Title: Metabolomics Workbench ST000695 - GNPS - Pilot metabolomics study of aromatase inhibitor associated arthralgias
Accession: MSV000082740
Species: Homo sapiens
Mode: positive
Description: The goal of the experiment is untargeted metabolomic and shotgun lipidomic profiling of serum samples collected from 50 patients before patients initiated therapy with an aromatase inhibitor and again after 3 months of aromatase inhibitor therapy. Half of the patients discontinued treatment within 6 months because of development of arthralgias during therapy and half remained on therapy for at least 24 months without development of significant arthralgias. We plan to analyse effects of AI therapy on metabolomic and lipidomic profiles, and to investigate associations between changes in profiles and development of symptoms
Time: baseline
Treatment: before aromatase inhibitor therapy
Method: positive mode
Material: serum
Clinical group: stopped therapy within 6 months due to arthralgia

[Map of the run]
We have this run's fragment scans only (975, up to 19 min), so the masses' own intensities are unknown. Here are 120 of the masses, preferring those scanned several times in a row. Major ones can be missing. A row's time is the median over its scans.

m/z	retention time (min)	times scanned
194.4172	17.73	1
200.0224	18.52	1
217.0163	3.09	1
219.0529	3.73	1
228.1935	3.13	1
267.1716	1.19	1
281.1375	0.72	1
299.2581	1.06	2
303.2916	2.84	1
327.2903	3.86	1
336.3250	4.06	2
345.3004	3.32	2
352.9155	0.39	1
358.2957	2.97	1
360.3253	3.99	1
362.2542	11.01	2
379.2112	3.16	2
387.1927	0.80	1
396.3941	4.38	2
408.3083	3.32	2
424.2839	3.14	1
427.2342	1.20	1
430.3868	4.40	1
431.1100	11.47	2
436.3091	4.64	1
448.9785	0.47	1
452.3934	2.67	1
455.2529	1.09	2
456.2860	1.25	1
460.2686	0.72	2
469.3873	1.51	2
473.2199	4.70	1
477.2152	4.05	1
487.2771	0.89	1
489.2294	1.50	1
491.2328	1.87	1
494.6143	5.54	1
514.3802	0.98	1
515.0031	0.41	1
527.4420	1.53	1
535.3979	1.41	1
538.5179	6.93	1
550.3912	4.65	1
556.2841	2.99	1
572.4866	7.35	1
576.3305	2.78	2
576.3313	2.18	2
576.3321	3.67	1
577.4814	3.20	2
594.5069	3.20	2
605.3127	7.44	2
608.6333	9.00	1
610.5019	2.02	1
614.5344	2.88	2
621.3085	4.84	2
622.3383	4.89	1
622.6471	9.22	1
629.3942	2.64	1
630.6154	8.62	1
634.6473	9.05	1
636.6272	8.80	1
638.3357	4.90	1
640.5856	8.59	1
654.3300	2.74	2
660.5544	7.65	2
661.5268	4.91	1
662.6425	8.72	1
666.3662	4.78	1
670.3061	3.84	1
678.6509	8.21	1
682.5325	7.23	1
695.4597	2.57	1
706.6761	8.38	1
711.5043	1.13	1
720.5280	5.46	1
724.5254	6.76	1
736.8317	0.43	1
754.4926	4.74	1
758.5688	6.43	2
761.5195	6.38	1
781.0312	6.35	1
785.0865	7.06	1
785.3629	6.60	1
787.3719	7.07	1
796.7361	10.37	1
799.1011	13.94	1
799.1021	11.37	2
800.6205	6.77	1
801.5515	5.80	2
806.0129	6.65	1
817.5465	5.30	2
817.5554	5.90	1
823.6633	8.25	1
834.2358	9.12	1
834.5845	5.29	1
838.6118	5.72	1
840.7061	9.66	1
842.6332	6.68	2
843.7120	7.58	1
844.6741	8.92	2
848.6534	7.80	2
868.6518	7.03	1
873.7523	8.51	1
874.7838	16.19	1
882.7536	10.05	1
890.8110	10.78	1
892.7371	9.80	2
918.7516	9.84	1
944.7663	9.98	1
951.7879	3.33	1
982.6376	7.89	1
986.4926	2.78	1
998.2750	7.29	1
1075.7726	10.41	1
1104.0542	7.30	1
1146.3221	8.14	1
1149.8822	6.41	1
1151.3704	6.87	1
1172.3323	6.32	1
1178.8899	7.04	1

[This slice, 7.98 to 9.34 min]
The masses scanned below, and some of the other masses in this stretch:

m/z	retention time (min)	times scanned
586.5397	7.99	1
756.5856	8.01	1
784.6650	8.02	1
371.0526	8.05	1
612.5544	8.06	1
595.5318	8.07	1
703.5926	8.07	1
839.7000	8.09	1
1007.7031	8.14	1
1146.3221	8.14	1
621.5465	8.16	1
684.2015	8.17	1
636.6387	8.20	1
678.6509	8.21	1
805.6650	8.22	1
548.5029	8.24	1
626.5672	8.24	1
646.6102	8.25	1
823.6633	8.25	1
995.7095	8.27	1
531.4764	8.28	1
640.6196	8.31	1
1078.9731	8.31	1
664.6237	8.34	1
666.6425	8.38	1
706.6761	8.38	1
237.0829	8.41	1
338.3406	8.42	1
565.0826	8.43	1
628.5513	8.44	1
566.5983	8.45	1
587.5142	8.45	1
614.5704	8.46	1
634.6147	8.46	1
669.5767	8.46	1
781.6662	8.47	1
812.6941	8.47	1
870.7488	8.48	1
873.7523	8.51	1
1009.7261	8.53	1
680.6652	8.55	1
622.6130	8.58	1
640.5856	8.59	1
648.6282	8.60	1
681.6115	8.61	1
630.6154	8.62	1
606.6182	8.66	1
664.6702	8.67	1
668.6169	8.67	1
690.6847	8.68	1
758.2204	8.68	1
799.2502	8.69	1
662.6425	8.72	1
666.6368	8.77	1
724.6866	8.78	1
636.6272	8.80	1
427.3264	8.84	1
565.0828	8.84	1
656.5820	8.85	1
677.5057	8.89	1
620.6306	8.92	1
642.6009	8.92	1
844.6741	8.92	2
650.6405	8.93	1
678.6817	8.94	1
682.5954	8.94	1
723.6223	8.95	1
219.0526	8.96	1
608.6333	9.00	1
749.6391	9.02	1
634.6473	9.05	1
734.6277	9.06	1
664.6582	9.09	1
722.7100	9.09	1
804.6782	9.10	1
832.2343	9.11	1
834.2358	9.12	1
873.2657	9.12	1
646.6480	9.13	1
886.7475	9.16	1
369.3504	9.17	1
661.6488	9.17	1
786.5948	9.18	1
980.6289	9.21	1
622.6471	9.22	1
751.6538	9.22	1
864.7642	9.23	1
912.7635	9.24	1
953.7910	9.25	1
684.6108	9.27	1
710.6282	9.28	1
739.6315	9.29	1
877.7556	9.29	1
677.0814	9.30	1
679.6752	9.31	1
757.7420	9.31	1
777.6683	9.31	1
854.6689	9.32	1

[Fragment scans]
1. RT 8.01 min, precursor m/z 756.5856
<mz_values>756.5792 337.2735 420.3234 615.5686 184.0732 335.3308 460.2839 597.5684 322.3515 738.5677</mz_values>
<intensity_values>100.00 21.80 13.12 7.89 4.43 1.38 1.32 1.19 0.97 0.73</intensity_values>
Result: Mass differences fit C2H8NO4P to 615.5686. Tentative formulas, best first: C43H83NO7P+, score 0.53. If right, neutral C43H82NO7P, [M+H]+. Under C43H83NO7P+: assigned ions: 615.5686 C41H75O3+, 460.2839 C23H43NO6P+, 420.3234 C22H47NO4P+, 337.2735 C21H37O3+, 335.3308 C23H43O+, 184.0732 C5H15NO4P+. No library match.

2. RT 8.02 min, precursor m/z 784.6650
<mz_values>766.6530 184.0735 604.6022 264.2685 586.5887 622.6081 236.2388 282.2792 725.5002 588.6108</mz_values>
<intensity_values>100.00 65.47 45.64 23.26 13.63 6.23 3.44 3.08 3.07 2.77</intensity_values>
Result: Mass differences fit H2O to 766.6530, C6H12O6 to 604.6022. No confident formula. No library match.

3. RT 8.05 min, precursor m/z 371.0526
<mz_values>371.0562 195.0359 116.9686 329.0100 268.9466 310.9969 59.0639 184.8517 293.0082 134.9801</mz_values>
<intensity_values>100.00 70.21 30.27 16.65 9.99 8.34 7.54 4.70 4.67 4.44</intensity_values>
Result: Reads as metal adduct ion. Estimated probability 0.78.

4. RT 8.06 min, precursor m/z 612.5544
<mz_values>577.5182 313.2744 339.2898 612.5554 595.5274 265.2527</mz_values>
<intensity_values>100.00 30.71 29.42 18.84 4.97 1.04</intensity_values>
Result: Fragments are those of a diacylglycerol. Mass fits DG 16:0_18:1, C37H70O5, as [M+NH4]+.
Fragment ions: 313.2744: C19H37O3+; 339.2898: C21H39O3+; 577.5182: C37H69O4+ (H2O + NH3 lost); 595.5274: C37H71O5+ (NH3 lost); 612.5554: C37H74NO5+ precursor

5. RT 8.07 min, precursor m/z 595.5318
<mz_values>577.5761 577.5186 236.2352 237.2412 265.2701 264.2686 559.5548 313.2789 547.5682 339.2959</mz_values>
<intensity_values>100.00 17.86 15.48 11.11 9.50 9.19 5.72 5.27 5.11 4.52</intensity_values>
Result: Comes out with scan 4, and the two masses fit one molecule, C37H70O5, as [M+NH4]+ there and [M+H]+ here. That would make the ion C37H71O5+.

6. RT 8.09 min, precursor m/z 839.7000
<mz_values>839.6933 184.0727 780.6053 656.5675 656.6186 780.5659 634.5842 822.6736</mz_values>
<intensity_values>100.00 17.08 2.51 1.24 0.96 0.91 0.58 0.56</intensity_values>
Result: sphingomyelin; SM 44:3;O2; C49H95N2O6P; [M+H]+. Only the total of carbons and double bonds is known.
Fragment ions: 184.0727: C5H15NO4P+; 839.6933: C49H96N2O6P+ precursor

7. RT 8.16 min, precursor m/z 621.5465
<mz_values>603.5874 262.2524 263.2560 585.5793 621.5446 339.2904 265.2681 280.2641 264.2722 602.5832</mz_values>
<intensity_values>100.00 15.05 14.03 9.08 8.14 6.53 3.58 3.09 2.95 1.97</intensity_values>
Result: Tentative composition C39H73O5+. Some main peaks are unassigned, so the spectrum may be mixed.

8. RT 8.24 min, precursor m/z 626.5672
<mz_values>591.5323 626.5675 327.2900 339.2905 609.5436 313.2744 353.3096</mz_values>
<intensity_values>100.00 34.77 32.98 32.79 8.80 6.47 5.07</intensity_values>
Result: Fragments are those of a diacylglycerol. Mass fits DG 17:0_18:1, C38H72O5, as [M+NH4]+.
Fragment ions: 313.2744: C19H37O3+; 327.2900: C20H39O3+; 339.2905: C21H39O3+; 591.5323: C38H71O4+ (H2O + NH3 lost); 609.5436: C38H73O5+ (NH3 lost); 626.5675: C38H76NO5+ precursor

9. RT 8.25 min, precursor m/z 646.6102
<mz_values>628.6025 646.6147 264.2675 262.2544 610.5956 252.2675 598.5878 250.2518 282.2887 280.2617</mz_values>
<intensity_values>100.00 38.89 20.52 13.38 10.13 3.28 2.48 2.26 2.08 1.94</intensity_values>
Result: Likely formula C42H79NO3 ([M+H]+, ion C42H80NO3+). Estimated probability 0.99.
Fragment ions: 262.2544: C18H32N+; 264.2675: C18H34N+; 610.5956: C42H76NO+ (2 H2O lost); 628.6025: C42H78NO2+ (H2O lost); 646.6147: C42H80NO3+ precursor

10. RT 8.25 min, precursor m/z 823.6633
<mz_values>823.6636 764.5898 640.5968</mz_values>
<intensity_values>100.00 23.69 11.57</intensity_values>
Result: [M+Na]+ of SM 41:1;O2, C46H93N2O6P. Estimated probability 0.95.
Fragment ions: 764.5898: C43H84NNaO6P+ (C3H9N lost); 823.6636: C46H93N2NaO6P+ precursor

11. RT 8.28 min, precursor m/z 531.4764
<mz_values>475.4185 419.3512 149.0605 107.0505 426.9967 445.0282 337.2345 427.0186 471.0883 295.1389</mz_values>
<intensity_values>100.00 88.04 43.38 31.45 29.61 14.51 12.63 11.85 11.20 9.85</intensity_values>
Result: Ion formula C35H63O3+; adduct and structure open. This scan alone may not settle the call.

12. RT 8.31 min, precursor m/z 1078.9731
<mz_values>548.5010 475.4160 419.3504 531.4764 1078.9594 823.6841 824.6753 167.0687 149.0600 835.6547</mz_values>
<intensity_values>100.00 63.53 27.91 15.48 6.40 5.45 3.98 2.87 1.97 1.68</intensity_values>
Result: Tentative composition C70H128NO6+. Another ion of the same compound would help confirm this. Some main peaks are unassigned, so the spectrum may be mixed.

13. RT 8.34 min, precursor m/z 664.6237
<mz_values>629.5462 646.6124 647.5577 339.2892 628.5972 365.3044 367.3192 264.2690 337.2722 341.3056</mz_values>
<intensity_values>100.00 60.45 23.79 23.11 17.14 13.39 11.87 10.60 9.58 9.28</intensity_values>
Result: Tentative composition C42H82NO4+.

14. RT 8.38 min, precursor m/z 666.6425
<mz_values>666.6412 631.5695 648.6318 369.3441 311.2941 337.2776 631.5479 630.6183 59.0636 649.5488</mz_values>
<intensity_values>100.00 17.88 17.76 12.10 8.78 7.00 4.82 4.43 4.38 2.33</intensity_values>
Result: Ion formula C42H84NO4+; adduct and structure open. This scan alone may not settle the call.

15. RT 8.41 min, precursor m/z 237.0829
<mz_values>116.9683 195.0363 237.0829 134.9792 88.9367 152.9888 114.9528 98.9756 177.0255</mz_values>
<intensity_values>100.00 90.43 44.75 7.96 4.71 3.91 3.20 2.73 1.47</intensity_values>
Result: Reads as inorganic or metal-containing ion. Estimated probability 0.93.

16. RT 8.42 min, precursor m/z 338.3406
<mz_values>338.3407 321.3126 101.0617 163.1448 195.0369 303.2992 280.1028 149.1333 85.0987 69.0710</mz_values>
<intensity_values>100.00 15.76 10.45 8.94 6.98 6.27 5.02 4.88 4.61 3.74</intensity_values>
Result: Ion formula C22H44NO+; adduct and structure open. This scan alone may not settle the call.

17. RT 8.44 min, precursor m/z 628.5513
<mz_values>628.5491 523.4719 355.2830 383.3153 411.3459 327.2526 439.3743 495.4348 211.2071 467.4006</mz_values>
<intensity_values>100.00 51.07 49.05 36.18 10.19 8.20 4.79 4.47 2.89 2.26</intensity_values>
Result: Likely formula C37H70O6 ([M+NH4]+, ion C37H74NO6+). Estimated probability 0.96. Likely class: Glycerolipids.
Fragment ions: 327.2526: C19H35O4+; 355.2830: C21H39O4+; 383.3153: C23H43O4+; 411.3459: C25H47O4+; 523.4719: C33H63O4+; 628.5491: C37H74NO6+ precursor

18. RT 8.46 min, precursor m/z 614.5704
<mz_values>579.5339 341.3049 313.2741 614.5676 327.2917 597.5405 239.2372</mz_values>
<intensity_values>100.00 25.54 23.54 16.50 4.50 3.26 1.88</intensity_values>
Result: DG 16:0_18:0, C37H72O5, [M+NH4]+; diacylglycerol by its class-specific fragments.
Fragment ions: 313.2741: C19H37O3+; 341.3049: C21H41O3+; 579.5339: C37H71O4+ (H2O + NH3 lost); 614.5676: C37H76NO5+ precursor

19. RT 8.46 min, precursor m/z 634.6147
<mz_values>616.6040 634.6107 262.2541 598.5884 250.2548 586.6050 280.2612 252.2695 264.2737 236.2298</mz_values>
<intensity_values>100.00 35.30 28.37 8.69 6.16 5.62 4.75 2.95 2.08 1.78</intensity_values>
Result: Likely formula C41H79NO3 ([M+H]+, ion C41H80NO3+). Estimated probability 0.99.
Fragment ions: 262.2541: C18H32N+; 598.5884: C41H76NO+ (2 H2O lost); 616.6040: C41H78NO2+ (H2O lost); 634.6107: C41H80NO3+ precursor

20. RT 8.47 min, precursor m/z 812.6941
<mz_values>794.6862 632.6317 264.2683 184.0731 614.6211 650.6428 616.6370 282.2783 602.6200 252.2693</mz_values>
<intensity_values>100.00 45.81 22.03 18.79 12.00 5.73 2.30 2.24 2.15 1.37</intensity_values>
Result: Likely formula C48H93NO8 ([M+H]+, ion C48H94NO8+). Estimated probability 1.00.
Fragment ions: 264.2683: C18H34N+; 614.6211: C42H80NO+; 632.6317: C42H82NO2+; 650.6428: C42H84NO3+; 794.6862: C48H92NO7+ (H2O lost)

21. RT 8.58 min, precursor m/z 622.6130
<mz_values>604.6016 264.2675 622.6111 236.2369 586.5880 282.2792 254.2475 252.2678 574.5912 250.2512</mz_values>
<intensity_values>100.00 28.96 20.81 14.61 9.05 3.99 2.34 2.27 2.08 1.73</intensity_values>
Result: Likely formula C40H79NO3 ([M+H]+, ion C40H80NO3+). Estimated probability 0.99. Likely class: Sphingolipids.
Fragment ions: 236.2369: C16H30N+; 264.2675: C18H34N+; 604.6016: C40H78NO2+ (H2O lost); 622.6111: C40H80NO3+ precursor

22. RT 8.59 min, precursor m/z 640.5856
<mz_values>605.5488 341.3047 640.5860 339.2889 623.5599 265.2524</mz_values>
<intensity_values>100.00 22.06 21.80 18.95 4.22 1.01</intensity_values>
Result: [M+NH4]+ of DG 18:0_18:1, C39H74O5 (rule-based lipid annotation).
Fragment ions: 339.2889: C21H39O3+; 341.3047: C21H41O3+; 605.5488: C39H73O4+ (H2O + NH3 lost); 623.5599: C39H75O5+ (NH3 lost); 640.5860: C39H78NO5+ precursor

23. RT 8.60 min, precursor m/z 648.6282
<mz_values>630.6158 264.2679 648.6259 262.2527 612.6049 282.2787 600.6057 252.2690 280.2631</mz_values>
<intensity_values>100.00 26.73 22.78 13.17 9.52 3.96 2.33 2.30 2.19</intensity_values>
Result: Likely formula C42H81NO3 ([M+H]+, ion C42H82NO3+). Estimated probability 0.98. Likely class: Sphingolipids.
Fragment ions: 262.2527: C18H32N+; 264.2679: C18H34N+; 612.6049: C42H78NO+ (2 H2O lost); 630.6158: C42H80NO2+ (H2O lost); 648.6259: C42H82NO3+ precursor

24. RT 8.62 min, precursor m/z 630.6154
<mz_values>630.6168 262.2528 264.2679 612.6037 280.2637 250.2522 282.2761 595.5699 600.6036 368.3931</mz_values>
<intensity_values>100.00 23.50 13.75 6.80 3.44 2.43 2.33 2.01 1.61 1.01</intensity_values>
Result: Elutes with scan 23, and together they fit one molecule, C42H81NO3, as [M+H]+ there and [M+H-H2O]+ here. So this ion is probably C42H80NO2+.
Fragment ions: 250.2522: C17H32N+; 262.2528: C18H32N+; 264.2679: C18H34N+; 280.2637: C18H34NO+; 612.6037: C42H78NO+ (H2O lost); 630.6168: C42H80NO2+ precursor

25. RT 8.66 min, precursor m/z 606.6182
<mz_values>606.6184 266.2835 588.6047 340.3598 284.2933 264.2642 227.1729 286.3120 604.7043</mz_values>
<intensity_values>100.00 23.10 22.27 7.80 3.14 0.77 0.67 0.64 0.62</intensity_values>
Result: Ion formula C40H80NO2+; adduct and structure open. Estimated probability 1.00.
Ranked candidates for C40H79NO2 [M+H]+: N-[(E,2S,3R)-3-hydroxyoctadec-4-en-2-yl]docosanamide, CCCCCCCCCCCCCC=CC(O)C(C)NC(=O)CCCCCCCCCCCCCCCCCCCCC (43%); CCCCCCCCCCCCCC=CC(O)CCNC(=O)CCCCCCCCCCCCCCCCCCCCC (in silico) (3%); CCCCCCCCCCCCCC=CCC(CO)NC(=O)CCCCCCCCCCCCCCCCCCCCC (in silico) (3%); other (51%)
Fragment ions: 266.2835: C18H36N+; 284.2933: C18H38NO+; 588.6047: C40H78NO+ (H2O lost); 606.6184: C40H80NO2+ precursor

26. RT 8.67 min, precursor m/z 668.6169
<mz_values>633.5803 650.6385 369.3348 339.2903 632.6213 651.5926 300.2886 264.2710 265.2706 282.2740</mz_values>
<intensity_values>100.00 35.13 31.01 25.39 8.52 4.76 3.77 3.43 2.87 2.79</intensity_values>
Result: diacylglycerol; DG 18:1_20:0; C41H78O5; [M+NH4]+.
Fragment ions: 339.2903: C21H39O3+; 369.3348: C23H45O3+; 633.5803: C41H77O4+ (H2O + NH3 lost); 651.5926: C41H79O5+ (NH3 lost)

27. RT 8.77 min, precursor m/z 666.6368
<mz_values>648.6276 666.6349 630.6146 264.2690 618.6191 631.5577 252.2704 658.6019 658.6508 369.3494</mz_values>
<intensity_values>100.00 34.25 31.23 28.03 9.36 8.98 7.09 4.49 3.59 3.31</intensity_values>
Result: [M+H]+ of Cer 42:1;O3, C42H83NO4. Estimated probability 0.98.
Fragment ions: 264.2690: C18H34N+; 618.6191: C41H80NO2+ (CH4O2 lost); 630.6146: C42H80NO2+ (2 H2O lost); 648.6276: C42H82NO3+ (H2O lost); 666.6349: C42H84NO4+ precursor

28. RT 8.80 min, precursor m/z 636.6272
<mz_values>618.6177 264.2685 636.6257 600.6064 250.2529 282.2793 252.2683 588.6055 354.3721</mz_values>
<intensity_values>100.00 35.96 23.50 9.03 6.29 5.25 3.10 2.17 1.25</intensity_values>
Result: ceramide; Cer 18:1;O2/23:0; C41H81NO3; [M+H]+.
Fragment ions: 250.2529: C17H32N+; 264.2685: C18H34N+; 282.2793: C18H36NO+; 600.6064: C41H78NO+ (2 H2O lost); 618.6177: C41H80NO2+ (H2O lost); 636.6257: C41H82NO3+ precursor

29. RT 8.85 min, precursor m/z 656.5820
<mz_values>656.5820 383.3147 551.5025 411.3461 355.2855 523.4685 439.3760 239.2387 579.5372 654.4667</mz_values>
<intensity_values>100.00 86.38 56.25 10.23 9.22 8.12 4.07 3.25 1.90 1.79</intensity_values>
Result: Lipid: TG 36:0 (C39H74O6, [M+NH4]+).
Fragment ions: 355.2855: C21H39O4+; 383.3147: C23H43O4+; 411.3461: C25H47O4+; 439.3760: C27H51O4+; 523.4685: C33H63O4+; 551.5025: C35H67O4+; 656.5820: C39H78NO6+ precursor

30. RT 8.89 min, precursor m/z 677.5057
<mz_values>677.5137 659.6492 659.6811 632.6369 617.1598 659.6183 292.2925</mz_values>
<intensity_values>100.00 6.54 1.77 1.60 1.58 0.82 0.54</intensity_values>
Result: Tentative composition C39H74KO6+. Another ion of the same compound would help confirm this.

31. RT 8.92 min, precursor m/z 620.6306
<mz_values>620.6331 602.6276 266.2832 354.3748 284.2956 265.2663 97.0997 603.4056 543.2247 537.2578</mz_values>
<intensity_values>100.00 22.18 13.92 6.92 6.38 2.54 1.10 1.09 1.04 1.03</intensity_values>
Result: Ion formula C41H82NO2+; adduct and structure open. Estimated probability 1.00. Likely class: Sphingolipids.
Ranked candidates for C41H81NO2 [M+H]+: CCCCCCCCCCCCCC=CC(O)C(C)NC(=O)CCCCCCCCCCCCCCCCCCCCCC (in silico) (21%); other (79%)
Fragment ions: 266.2832: C18H36N+; 284.2956: C18H38NO+; 354.3748: C23H48NO+; 602.6276: C41H80NO+ (H2O lost); 620.6331: C41H82NO2+ precursor

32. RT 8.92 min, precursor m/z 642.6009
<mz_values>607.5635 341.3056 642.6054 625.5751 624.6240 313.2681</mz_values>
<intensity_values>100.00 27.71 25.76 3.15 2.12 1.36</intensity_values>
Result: [M+NH4]+ of DG 18:0_18:0, C39H76O5 (rule-based lipid annotation). The spectrum gives chain length, not branching or attachment site.
Fragment ions: 341.3056: C21H41O3+; 607.5635: C39H75O4+ (H2O + NH3 lost); 642.6054: C39H80NO5+ precursor

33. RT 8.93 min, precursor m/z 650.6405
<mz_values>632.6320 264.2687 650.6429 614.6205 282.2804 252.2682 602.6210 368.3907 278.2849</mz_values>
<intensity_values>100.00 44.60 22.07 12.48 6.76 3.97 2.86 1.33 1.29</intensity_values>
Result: [M+H]+ of Cer 18:1;O2/24:0, C42H83NO3 (rule-based lipid annotation).
Fragment ions: 264.2687: C18H34N+; 282.2804: C18H36NO+; 614.6205: C42H80NO+ (2 H2O lost); 632.6320: C42H82NO2+ (H2O lost); 650.6429: C42H84NO3+ precursor

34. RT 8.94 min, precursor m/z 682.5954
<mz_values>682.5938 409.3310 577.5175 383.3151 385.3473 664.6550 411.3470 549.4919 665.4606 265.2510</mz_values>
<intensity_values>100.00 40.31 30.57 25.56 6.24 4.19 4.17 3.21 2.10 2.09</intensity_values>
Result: Lipid: TG 38:1 (C41H76O6, [M+NH4]+).
Fragment ions: 265.2510: C18H33O+; 383.3151: C23H43O4+; 409.3310: C25H45O4+; 411.3470: C25H47O4+; 577.5175: C37H69O4+; 682.5938: C41H80NO6+ precursor

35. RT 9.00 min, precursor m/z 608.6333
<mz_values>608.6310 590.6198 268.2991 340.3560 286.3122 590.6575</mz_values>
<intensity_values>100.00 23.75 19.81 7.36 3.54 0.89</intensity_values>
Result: Likely formula C40H81NO2 ([M+H]+, ion C40H82NO2+). Estimated probability 1.00. Likely class: Fatty Acyls.
Fragment ions: 268.2991: C18H38N+; 286.3122: C18H40NO+; 340.3560: C22H46NO+; 590.6198: C40H80NO+ (H2O lost); 608.6310: C40H82NO2+ precursor

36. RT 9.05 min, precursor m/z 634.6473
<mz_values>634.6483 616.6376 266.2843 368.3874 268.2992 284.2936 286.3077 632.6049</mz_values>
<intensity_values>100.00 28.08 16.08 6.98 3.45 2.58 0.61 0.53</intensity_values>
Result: Ion formula C42H84NO2+; adduct and structure open. Estimated probability 1.00.
Fragment ions: 266.2843: C18H36N+; 268.2992: C18H38N+; 284.2936: C18H38NO+; 368.3874: C24H50NO+; 616.6376: C42H82NO+ (H2O lost); 634.6483: C42H84NO2+ precursor

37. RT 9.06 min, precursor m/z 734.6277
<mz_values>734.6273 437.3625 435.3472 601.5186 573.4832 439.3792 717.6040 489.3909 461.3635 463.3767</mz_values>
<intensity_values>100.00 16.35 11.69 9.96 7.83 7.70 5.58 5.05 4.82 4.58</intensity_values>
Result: Level 3: TG 42:3 | C45H80O6 | [M+NH4]+.
Fragment ions: 435.3472: C27H47O4+; 437.3625: C27H49O4+; 439.3792: C27H51O4+; 461.3635: C29H49O4+; 463.3767: C29H51O4+; 489.3909: C31H53O4+; 601.5186: C39H69O4+; 717.6040: C45H81O6+ (NH3 lost); 734.6273: C45H84NO6+ precursor

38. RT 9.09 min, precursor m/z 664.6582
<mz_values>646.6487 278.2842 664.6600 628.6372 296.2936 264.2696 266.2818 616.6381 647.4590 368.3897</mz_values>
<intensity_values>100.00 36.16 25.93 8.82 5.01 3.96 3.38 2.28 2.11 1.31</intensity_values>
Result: Likely formula C43H85NO3 ([M+H]+, ion C43H86NO3+). Estimated probability 0.99. Likely class: Sphingolipids.
Fragment ions: 278.2842: C19H36N+; 296.2936: C19H38NO+; 628.6372: C43H82NO+ (2 H2O lost); 646.6487: C43H84NO2+ (H2O lost); 664.6600: C43H86NO3+ precursor

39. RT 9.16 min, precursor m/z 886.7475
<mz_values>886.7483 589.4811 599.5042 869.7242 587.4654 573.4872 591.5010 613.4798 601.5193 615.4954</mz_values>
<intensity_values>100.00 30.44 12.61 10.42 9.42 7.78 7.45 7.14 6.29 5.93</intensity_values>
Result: Tentative composition C55H100NO7+.
Fragment ions: 573.4872: C37H65O4+; 587.4654: C37H63O5+; 589.4811: C37H65O5+; 591.5010: C37H67O5+; 599.5042: C39H67O4+; 601.5193: C39H69O4+; 613.4798: C39H65O5+; 615.4954: C39H67O5+; 869.7242: C55H97O7+ (NH3 lost); 886.7483: C55H100NO7+ precursor

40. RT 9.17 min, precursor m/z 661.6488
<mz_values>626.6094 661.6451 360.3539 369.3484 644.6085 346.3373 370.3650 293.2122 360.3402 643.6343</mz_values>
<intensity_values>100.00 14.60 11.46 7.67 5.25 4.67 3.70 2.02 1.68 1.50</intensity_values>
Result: Reads as inorganic or metal-containing ion. Estimated probability 0.80.

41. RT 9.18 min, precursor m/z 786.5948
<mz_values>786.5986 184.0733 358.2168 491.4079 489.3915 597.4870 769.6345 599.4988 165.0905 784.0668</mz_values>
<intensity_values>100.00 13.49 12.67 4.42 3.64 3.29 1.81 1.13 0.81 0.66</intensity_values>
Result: phosphatidylcholine; PC 36:2; C44H84NO8P; [M+H]+.
Fragment ions: 165.0905: C10H13O2+; 184.0733: C5H15NO4P+; 358.2168: C25H28NO+; 489.3915: C31H53O4+; 491.4079: C31H55O4+; 597.4870: C32H70O7P+; 786.5986: C44H85NO8P+ precursor

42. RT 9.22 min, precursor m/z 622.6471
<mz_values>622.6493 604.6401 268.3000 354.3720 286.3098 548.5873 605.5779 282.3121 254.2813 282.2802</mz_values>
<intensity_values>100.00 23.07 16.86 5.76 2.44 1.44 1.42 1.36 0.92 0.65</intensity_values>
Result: Likely formula C41H83NO2 ([M+H]+, ion C41H84NO2+). Estimated probability 0.98. Likely class: Fatty Acyls.
Ranked candidates for C41H83NO2 [M+H]+: CCCCCCCCCCCCCCCCCCCCCCC(=O)NC(C)C(O)CCCCCCCCCCCCCCC (in silico) (19%); other (81%)
Fragment ions: 268.3000: C18H38N+; 286.3098: C18H40NO+; 354.3720: C23H48NO+; 604.6401: C41H82NO+ (H2O lost); 622.6493: C41H84NO2+ precursor

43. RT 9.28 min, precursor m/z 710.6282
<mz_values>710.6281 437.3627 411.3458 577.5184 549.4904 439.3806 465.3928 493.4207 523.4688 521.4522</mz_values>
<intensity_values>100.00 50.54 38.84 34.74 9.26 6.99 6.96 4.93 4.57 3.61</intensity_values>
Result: Lipid: TG 40:1 (C43H80O6, [M+NH4]+).
Fragment ions: 411.3458: C25H47O4+; 437.3627: C27H49O4+; 439.3806: C27H51O4+; 465.3928: C29H53O4+; 523.4688: C33H63O4+; 549.4904: C35H65O4+; 577.5184: C37H69O4+; 710.6281: C43H84NO6+ precursor

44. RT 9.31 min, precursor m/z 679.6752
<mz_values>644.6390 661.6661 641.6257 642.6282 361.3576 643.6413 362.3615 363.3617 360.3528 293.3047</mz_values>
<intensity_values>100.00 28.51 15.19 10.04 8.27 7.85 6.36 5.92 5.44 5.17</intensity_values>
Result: Reads as inorganic or metal-containing ion. Estimated probability 0.80.

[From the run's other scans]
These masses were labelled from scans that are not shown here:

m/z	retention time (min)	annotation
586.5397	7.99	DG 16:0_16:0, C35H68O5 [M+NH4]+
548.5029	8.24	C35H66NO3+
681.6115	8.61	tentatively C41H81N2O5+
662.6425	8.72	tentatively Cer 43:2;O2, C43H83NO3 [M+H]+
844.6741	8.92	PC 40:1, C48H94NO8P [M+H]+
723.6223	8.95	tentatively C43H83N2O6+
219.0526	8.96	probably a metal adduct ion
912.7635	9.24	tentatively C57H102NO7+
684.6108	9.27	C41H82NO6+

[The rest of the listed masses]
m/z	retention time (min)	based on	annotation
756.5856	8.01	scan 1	no label
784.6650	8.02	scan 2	no label
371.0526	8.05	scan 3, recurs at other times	probably a metal adduct ion (perhaps background, or a peak's tail)
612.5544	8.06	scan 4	DG 16:0_18:1, C37H70O5 [M+NH4]+
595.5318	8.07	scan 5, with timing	probably [M+H]+ of the molecule that gives 612.5544 (DG 16:0_18:1)
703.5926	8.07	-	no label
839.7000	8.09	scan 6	SM 44:3;O2, C49H95N2O6P [M+H]+
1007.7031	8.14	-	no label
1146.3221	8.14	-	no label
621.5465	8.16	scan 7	tentatively C39H73O5+ (the spectrum may be mixed)
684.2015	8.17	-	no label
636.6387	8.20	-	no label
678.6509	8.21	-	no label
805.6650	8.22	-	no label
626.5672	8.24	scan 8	DG 17:0_18:1, C38H72O5 [M+NH4]+
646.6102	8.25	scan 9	probably C42H79NO3 [M+H]+
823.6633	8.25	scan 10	SM 41:1;O2, C46H93N2O6P [M+Na]+
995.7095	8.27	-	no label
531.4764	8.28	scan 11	probably C35H63O3+
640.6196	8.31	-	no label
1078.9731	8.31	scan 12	tentatively C70H128NO6+ (the spectrum may be mixed)
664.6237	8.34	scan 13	tentatively C42H82NO4+
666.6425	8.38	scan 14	probably C42H84NO4+
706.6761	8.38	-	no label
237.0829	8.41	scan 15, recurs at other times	probably an inorganic or metal-containing ion (perhaps background, or a peak's tail)
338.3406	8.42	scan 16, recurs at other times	probably C22H44NO+ (perhaps background, or a peak's tail)
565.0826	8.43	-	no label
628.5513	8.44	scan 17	probably C37H70O6 [M+NH4]+
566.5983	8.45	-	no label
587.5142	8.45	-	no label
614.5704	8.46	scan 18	DG 16:0_18:0, C37H72O5 [M+NH4]+
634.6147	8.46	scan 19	probably C41H79NO3 [M+H]+
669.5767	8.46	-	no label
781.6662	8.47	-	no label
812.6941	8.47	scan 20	probably C48H93NO8 [M+H]+
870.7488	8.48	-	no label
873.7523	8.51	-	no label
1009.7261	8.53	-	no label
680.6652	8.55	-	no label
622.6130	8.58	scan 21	probably C40H79NO3 [M+H]+
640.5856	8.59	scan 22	DG 18:0_18:1, C39H74O5 [M+NH4]+
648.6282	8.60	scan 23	probably C42H81NO3 [M+H]+
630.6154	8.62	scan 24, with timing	probably [M+H-H2O]+ of the molecule that gives 648.6282 (C42H81NO3)
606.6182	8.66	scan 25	C40H80NO2+
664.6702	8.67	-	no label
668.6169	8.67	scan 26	DG 18:1_20:0, C41H78O5 [M+NH4]+
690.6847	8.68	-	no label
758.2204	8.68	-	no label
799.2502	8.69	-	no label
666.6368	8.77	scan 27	Cer 42:1;O3, C42H83NO4 [M+H]+
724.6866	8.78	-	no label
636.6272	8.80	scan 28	Cer 18:1;O2/23:0, C41H81NO3 [M+H]+
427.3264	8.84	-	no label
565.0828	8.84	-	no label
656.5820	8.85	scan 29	TG 36:0, C39H74O6 [M+NH4]+
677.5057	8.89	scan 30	tentatively C39H74KO6+
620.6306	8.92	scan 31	C41H82NO2+
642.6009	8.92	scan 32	DG 18:0_18:0, C39H76O5 [M+NH4]+
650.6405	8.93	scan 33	Cer 18:1;O2/24:0, C42H83NO3 [M+H]+
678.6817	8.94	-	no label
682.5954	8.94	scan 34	TG 38:1, C41H76O6 [M+NH4]+
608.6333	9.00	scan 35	probably C40H81NO2 [M+H]+
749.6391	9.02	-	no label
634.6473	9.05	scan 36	C42H84NO2+
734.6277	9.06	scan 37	TG 42:3, C45H80O6 [M+NH4]+
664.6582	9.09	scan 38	probably C43H85NO3 [M+H]+
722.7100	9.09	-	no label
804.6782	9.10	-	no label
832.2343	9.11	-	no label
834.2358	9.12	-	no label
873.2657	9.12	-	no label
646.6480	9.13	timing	probably [M+H-H2O]+ of the molecule that gives 664.6582 (C43H85NO3)
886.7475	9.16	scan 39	tentatively C55H100NO7+
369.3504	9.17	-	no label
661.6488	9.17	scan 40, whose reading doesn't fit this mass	no label
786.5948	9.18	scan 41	PC 36:2, C44H84NO8P [M+H]+
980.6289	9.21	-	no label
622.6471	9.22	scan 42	probably C41H83NO2 [M+H]+
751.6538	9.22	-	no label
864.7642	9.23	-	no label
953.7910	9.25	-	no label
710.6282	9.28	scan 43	TG 40:1, C43H80O6 [M+NH4]+
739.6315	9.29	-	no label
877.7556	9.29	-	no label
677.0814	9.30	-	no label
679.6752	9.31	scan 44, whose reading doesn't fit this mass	no label
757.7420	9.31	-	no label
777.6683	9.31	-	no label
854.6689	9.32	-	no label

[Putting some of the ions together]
- At 8.06 min, 2 masses probably come from one molecule, DG 16:0_18:1 (C37H70O5): 612.5544 [M+NH4]+ and 595.5318 [M+H]+.
- At 8.60 min, 2 masses probably come from one molecule, C42H81NO3: 648.6282 [M+H]+ and 630.6154 [M+H-H2O]+.
- At 9.09 min, 2 masses probably come from one molecule, C43H85NO3: 664.6582 [M+H]+ and 646.6480 [M+H-H2O]+.